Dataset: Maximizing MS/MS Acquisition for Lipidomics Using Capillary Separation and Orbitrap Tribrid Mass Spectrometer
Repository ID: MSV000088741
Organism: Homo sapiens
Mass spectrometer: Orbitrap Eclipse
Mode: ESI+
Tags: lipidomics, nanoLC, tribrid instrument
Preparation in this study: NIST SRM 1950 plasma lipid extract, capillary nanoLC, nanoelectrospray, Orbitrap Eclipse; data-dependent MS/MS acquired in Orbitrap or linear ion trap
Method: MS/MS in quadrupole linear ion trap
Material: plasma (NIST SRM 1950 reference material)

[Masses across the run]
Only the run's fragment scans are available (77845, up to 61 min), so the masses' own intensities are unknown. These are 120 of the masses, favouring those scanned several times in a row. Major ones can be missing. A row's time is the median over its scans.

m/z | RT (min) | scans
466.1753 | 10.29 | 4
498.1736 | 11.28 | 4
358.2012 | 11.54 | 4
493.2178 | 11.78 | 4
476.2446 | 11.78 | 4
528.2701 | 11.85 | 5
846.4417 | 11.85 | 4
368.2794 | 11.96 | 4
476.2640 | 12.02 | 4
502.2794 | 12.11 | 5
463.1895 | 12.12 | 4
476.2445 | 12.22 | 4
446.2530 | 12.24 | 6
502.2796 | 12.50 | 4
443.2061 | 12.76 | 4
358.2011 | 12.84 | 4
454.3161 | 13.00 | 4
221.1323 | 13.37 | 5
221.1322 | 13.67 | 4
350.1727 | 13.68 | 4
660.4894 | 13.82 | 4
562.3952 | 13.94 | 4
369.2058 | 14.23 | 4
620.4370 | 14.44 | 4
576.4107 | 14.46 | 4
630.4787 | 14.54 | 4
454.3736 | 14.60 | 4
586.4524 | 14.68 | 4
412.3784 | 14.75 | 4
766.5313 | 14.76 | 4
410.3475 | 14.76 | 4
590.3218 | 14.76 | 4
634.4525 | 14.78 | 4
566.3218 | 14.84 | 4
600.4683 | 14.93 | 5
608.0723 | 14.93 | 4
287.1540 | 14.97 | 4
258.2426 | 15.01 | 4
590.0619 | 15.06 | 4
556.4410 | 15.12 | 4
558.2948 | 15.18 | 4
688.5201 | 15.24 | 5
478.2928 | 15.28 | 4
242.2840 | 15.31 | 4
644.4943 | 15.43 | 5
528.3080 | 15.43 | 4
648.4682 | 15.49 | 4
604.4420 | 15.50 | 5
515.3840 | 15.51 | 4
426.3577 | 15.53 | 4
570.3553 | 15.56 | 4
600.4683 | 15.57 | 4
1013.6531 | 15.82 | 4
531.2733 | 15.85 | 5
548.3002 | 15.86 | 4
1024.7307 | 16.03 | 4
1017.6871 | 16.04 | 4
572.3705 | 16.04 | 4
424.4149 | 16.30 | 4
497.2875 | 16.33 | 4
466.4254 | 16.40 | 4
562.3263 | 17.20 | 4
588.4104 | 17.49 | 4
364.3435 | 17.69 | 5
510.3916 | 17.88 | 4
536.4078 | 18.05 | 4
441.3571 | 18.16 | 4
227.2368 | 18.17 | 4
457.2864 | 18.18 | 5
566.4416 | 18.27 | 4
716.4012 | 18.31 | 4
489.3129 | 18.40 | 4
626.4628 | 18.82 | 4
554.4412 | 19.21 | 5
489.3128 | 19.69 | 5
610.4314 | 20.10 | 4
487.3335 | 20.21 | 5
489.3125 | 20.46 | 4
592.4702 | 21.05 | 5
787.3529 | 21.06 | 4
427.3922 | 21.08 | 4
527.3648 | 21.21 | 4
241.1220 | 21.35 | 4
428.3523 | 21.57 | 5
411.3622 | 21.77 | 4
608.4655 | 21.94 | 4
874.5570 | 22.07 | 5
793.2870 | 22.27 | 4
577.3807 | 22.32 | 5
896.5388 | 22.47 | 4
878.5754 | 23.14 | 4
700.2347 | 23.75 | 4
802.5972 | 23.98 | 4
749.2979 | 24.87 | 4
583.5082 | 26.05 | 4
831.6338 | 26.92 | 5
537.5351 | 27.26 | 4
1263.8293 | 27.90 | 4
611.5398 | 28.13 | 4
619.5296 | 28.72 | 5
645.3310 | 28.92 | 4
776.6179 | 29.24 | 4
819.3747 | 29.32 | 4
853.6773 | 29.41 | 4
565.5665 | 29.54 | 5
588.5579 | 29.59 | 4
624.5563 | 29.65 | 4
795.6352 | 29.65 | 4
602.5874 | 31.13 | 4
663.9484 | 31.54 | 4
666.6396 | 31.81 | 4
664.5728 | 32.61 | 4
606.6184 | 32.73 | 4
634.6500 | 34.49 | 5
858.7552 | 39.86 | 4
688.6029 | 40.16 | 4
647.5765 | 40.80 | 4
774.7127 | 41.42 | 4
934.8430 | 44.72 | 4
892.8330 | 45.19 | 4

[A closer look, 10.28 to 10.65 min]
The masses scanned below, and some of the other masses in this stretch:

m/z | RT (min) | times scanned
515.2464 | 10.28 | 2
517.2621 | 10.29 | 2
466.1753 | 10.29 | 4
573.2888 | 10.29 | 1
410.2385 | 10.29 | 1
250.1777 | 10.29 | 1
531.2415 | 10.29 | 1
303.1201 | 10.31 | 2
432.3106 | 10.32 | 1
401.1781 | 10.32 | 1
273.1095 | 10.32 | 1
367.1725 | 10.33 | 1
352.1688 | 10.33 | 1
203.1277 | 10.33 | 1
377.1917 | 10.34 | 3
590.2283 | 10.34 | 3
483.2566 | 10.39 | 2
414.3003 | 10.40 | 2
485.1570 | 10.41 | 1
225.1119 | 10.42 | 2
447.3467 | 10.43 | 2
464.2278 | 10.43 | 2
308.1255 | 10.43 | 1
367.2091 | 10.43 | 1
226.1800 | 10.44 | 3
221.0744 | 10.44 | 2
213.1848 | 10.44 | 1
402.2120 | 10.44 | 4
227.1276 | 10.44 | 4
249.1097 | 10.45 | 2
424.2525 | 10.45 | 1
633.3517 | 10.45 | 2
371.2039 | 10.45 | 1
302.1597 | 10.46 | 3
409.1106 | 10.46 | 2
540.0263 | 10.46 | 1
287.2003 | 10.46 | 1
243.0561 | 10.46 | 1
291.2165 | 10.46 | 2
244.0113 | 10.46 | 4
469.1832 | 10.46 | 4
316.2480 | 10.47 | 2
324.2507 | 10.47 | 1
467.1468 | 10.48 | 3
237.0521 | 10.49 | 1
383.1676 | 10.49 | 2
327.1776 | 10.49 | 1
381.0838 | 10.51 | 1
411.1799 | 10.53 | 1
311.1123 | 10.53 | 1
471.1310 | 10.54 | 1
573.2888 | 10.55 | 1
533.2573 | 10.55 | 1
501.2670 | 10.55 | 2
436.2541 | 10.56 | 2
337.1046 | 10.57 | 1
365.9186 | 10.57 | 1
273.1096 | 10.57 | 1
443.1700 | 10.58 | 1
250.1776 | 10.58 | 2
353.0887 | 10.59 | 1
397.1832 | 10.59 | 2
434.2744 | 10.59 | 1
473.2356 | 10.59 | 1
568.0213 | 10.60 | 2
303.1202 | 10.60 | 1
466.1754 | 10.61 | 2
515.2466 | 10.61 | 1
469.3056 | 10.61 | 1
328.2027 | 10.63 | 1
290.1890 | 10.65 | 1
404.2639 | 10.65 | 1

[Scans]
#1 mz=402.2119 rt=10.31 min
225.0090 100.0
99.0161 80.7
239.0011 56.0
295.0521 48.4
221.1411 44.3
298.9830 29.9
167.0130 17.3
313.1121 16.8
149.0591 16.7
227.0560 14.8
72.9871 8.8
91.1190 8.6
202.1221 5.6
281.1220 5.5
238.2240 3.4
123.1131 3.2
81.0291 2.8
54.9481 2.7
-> Likely siloxane background ion. A better scan would help confirm this.

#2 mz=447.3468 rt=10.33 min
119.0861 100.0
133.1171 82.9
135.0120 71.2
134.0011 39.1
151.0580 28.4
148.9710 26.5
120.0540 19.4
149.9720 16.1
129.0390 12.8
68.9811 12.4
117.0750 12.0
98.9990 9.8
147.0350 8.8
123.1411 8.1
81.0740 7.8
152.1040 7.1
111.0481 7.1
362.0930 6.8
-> Best ion formula, uncertain: C28H47O4+. Much of the strong signal is not assigned to this ion.

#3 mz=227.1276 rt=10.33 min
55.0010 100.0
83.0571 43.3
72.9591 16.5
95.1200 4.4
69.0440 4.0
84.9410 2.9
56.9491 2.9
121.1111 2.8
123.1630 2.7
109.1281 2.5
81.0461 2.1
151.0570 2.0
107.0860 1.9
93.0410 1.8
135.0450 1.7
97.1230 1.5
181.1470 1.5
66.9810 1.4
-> The ion is C12H19O4+. A better scan would help confirm this. Much of the strong signal is not assigned to this ion.

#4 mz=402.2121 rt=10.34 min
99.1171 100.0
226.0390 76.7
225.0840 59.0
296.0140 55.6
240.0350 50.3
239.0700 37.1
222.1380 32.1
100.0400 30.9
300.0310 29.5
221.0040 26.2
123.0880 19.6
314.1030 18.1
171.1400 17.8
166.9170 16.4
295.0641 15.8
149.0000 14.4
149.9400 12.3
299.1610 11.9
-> Best ion formula, uncertain: C19H32NO8+. Much of the strong signal is not assigned to this ion.

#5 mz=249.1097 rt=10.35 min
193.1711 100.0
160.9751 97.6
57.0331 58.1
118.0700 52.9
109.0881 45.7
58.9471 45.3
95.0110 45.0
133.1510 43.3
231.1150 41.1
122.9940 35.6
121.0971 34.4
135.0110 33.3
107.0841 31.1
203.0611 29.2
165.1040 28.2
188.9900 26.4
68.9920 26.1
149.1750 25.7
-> The ion is C12H18NaO4+. Another ion of the same compound would help confirm this. Much of the strong signal is not assigned to this ion.

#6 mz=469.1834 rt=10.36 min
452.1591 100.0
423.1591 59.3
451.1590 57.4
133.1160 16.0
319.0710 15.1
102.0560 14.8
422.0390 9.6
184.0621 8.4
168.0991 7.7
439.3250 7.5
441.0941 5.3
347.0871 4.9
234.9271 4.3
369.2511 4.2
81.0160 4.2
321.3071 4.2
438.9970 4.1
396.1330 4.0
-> Best ion formula, uncertain: C24H30NaO8+. Another ion of the same compound would help confirm this.

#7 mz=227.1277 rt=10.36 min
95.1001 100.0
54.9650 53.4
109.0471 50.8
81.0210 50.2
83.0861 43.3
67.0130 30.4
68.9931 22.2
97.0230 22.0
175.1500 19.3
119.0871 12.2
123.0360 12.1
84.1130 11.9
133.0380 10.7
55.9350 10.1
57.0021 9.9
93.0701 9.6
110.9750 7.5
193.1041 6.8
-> Best ion formula, uncertain: C12H19O4+. Much of the strong signal is not assigned to this ion.

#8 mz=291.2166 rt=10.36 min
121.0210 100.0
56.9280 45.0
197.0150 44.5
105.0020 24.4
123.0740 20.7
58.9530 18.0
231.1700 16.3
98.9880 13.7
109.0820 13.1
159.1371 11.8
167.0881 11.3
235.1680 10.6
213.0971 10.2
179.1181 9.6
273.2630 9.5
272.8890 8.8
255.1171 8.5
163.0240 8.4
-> No formula scored well. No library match.

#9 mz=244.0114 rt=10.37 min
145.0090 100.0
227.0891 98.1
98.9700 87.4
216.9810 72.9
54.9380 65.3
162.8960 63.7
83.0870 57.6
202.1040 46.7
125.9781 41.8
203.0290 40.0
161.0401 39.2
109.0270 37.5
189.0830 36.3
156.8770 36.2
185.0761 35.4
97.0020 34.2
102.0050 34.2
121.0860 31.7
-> No formula scored well. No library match.

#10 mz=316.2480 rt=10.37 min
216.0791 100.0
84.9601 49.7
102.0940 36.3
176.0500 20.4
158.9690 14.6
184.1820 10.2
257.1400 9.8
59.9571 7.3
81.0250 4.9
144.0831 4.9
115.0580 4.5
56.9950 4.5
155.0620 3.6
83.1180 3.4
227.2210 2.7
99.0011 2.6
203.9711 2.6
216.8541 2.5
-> The ion is C17H34NO4+. A better scan would help confirm this. Much of the strong signal is not assigned to this ion.

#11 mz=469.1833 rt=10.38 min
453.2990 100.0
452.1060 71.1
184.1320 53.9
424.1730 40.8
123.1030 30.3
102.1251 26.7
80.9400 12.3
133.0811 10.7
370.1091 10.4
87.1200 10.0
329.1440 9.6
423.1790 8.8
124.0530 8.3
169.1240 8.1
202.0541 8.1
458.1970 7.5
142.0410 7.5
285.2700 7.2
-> Best ion formula, uncertain: C24H30NaO8+. Another ion of the same compound would help confirm this. Much of the strong signal is not assigned to this ion.

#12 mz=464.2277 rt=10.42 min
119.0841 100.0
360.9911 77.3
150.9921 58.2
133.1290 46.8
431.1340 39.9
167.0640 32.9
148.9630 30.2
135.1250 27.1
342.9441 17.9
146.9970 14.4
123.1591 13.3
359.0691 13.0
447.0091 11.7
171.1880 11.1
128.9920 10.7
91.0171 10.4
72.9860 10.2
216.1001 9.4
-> The ion is C24H34NO8+. A better scan would help confirm this. Much of the strong signal is not assigned to this ion.

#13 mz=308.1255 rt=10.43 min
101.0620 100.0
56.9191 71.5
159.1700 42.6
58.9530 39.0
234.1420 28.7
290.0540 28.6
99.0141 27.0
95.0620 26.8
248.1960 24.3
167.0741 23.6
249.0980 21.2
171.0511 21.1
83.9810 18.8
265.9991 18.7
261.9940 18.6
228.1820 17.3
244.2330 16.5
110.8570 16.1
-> Best ion formula, uncertain: C17H19NNaO3+. Another ion of the same compound would help confirm this. Much of the strong signal is not assigned to this ion.

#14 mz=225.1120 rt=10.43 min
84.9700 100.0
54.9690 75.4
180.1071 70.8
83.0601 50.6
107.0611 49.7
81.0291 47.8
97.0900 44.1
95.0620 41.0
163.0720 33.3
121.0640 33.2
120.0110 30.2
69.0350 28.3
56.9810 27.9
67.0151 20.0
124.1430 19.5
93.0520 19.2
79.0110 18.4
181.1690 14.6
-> The ion is C12H17O4+. A better scan would help confirm this. Much of the strong signal is not assigned to this ion.

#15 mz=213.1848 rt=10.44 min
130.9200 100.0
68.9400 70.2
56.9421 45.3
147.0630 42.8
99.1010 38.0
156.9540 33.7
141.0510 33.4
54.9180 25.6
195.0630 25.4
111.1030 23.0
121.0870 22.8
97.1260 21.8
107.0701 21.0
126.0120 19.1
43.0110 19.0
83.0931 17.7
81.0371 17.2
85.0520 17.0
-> Best ion formula, uncertain: C13H25O2+. Much of the strong signal is not assigned to this ion.

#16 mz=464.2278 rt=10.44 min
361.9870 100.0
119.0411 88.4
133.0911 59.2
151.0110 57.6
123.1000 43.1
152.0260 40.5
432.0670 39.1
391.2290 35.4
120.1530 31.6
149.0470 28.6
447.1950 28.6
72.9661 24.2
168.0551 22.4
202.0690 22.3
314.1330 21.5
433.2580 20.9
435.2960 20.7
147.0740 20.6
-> The ion is C24H34NO8+. A better scan would help confirm this. Much of the strong signal is not assigned to this ion.

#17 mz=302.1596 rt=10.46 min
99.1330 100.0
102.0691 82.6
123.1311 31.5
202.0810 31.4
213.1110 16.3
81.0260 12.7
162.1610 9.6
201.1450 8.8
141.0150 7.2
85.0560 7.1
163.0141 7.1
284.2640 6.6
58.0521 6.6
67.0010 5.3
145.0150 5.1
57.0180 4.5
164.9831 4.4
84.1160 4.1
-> The ion is C14H24NO6+. A better scan would help confirm this. Much of the strong signal is not assigned to this ion.

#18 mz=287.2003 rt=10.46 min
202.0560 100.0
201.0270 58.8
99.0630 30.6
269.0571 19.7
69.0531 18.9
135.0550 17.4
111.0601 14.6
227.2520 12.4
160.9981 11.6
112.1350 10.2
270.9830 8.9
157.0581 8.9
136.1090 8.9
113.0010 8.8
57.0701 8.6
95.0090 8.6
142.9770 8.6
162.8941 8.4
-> Best ion formula, uncertain: C19H27O2+. Another ion of the same compound would help confirm this. Much of the strong signal is not assigned to this ion.

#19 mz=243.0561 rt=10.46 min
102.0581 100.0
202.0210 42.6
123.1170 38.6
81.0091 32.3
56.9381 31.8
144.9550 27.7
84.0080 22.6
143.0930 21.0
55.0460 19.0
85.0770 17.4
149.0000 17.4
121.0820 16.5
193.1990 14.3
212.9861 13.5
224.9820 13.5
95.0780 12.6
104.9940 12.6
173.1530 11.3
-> No formula scored well. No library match.

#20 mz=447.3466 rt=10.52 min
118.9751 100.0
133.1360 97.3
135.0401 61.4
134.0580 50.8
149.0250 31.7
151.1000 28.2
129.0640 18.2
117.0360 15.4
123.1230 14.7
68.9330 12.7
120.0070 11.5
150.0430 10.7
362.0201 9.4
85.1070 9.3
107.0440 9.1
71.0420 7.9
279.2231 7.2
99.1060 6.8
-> Best ion formula, uncertain: C28H47O4+. Much of the strong signal is not assigned to this ion.

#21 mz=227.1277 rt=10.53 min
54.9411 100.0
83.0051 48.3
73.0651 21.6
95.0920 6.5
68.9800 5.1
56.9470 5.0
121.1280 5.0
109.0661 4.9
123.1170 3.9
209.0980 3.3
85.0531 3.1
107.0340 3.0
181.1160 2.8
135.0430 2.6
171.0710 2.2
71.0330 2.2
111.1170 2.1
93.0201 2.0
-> The ion is C12H19O4+. A better scan would help confirm this. Much of the strong signal is not assigned to this ion.

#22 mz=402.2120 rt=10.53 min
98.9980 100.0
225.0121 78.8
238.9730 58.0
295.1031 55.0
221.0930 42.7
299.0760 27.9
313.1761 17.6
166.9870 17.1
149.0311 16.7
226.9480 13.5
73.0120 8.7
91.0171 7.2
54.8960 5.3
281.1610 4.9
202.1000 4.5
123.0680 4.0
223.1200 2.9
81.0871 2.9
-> Likely siloxane background ion. A better scan would help confirm this.

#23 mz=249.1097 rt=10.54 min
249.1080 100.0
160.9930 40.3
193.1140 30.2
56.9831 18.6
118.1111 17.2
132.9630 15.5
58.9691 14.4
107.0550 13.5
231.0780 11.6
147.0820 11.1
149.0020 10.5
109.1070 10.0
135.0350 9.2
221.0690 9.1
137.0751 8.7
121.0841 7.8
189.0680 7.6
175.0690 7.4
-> Best ion formula, uncertain: C12H18NaO4+. Another ion of the same compound would help confirm this. Much of the strong signal is not assigned to this ion.

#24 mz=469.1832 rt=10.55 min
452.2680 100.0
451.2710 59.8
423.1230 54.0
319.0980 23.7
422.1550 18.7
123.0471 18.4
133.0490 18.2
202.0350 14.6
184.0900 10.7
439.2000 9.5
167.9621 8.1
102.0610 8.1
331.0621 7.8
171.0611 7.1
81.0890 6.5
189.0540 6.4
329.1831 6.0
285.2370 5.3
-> Best ion formula, uncertain: C24H30NaO8+. Another ion of the same compound would help confirm this.

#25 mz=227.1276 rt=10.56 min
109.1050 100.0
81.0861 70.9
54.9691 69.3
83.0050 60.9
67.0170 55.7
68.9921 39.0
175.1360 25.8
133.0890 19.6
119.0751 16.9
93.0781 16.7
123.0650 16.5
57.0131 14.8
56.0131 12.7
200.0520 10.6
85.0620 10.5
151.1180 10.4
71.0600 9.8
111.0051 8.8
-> The ion is C12H19O4+. A better scan would help confirm this. Much of the strong signal is not assigned to this ion.

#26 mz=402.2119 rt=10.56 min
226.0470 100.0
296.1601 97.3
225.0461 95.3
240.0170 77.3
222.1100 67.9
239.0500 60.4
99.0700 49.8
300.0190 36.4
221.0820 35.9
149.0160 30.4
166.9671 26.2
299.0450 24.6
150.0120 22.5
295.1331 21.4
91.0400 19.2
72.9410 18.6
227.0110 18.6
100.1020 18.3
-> Likely siloxane background ion. A better scan would help confirm this.

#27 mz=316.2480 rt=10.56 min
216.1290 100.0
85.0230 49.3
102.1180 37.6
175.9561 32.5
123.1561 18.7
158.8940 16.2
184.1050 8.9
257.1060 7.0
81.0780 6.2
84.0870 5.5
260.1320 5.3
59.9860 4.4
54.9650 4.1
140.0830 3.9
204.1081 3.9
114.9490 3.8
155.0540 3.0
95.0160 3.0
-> Best ion formula, uncertain: C17H34NO4+. A better scan would help confirm this. Much of the strong signal is not assigned to this ion.

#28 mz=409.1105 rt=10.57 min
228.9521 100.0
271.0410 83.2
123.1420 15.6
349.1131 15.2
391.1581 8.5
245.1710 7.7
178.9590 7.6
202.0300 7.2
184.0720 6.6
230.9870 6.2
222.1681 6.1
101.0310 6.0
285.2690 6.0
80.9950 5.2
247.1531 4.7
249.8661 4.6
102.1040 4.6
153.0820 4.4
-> Best ion formula, uncertain: C17H22NaO10+.

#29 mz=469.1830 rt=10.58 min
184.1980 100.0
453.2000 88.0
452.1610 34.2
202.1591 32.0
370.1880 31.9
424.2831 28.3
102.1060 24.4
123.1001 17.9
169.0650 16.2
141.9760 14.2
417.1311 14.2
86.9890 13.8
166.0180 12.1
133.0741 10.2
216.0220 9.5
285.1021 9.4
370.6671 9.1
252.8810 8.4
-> Best ion formula, uncertain: C24H30NaO8+. Another ion of the same compound would help confirm this. Much of the strong signal is not assigned to this ion.

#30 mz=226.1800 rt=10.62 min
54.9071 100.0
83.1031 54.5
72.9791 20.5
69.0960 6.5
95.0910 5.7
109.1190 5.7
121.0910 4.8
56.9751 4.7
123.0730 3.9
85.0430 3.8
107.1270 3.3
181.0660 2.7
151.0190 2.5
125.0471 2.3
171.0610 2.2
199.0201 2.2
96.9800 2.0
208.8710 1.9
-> The ion is C13H24NO2+. A better scan would help confirm this. Much of the strong signal is not assigned to this ion.

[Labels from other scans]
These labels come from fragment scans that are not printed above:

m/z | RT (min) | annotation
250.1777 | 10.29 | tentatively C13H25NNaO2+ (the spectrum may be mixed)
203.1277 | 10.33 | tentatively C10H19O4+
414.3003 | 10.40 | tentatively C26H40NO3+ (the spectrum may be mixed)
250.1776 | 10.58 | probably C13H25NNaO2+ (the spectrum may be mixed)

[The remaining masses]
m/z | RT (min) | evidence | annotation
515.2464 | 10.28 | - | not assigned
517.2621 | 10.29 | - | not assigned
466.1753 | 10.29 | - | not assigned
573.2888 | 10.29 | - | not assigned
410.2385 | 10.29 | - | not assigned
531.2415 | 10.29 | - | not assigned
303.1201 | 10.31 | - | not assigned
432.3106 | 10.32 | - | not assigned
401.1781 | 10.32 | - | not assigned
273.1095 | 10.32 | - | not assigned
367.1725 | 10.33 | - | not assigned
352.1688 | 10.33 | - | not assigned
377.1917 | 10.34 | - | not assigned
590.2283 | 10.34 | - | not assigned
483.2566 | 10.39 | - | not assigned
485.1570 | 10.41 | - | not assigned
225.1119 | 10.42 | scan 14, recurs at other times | probably C12H17O4+ (the spectrum may be mixed) (perhaps background, or a peak's tail)
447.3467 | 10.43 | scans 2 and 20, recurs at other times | tentatively C28H47O4+ (the spectrum may be mixed) (perhaps background, or a peak's tail)
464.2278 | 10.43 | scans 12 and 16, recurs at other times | probably C24H34NO8+ (the spectrum may be mixed) (perhaps background, or a peak's tail)
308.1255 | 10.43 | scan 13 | tentatively C17H19NNaO3+ (the spectrum may be mixed)
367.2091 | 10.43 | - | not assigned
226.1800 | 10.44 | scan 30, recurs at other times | probably C13H24NO2+ (the spectrum may be mixed) (perhaps background, or a peak's tail)
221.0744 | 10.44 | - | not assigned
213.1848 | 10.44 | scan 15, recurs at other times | tentatively C13H25O2+ (the spectrum may be mixed) (perhaps background, or a peak's tail)
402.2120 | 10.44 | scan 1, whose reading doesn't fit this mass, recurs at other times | not assigned (perhaps background, or a peak's tail)
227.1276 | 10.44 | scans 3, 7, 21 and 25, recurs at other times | probably C12H19O4+ (the spectrum may be mixed) (perhaps background, or a peak's tail)
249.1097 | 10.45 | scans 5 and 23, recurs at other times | probably C12H18NaO4+ (the spectrum may be mixed) (perhaps background, or a peak's tail)
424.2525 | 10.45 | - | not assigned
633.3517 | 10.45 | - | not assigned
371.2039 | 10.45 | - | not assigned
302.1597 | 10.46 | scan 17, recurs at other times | probably C14H24NO6+ (the spectrum may be mixed) (perhaps background, or a peak's tail)
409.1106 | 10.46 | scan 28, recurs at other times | tentatively C17H22NaO10+ (perhaps background, or a peak's tail)
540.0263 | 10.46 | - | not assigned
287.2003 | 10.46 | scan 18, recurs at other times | tentatively C19H27O2+ (the spectrum may be mixed) (perhaps background, or a peak's tail)
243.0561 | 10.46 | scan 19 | not assigned
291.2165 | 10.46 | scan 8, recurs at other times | not assigned (perhaps background, or a peak's tail)
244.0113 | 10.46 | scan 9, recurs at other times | not assigned (perhaps background, or a peak's tail)
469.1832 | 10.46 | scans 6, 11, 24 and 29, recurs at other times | tentatively C24H30NaO8+ (perhaps background, or a peak's tail)
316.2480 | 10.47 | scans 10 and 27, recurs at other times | probably C17H34NO4+ (the spectrum may be mixed) (perhaps background, or a peak's tail)
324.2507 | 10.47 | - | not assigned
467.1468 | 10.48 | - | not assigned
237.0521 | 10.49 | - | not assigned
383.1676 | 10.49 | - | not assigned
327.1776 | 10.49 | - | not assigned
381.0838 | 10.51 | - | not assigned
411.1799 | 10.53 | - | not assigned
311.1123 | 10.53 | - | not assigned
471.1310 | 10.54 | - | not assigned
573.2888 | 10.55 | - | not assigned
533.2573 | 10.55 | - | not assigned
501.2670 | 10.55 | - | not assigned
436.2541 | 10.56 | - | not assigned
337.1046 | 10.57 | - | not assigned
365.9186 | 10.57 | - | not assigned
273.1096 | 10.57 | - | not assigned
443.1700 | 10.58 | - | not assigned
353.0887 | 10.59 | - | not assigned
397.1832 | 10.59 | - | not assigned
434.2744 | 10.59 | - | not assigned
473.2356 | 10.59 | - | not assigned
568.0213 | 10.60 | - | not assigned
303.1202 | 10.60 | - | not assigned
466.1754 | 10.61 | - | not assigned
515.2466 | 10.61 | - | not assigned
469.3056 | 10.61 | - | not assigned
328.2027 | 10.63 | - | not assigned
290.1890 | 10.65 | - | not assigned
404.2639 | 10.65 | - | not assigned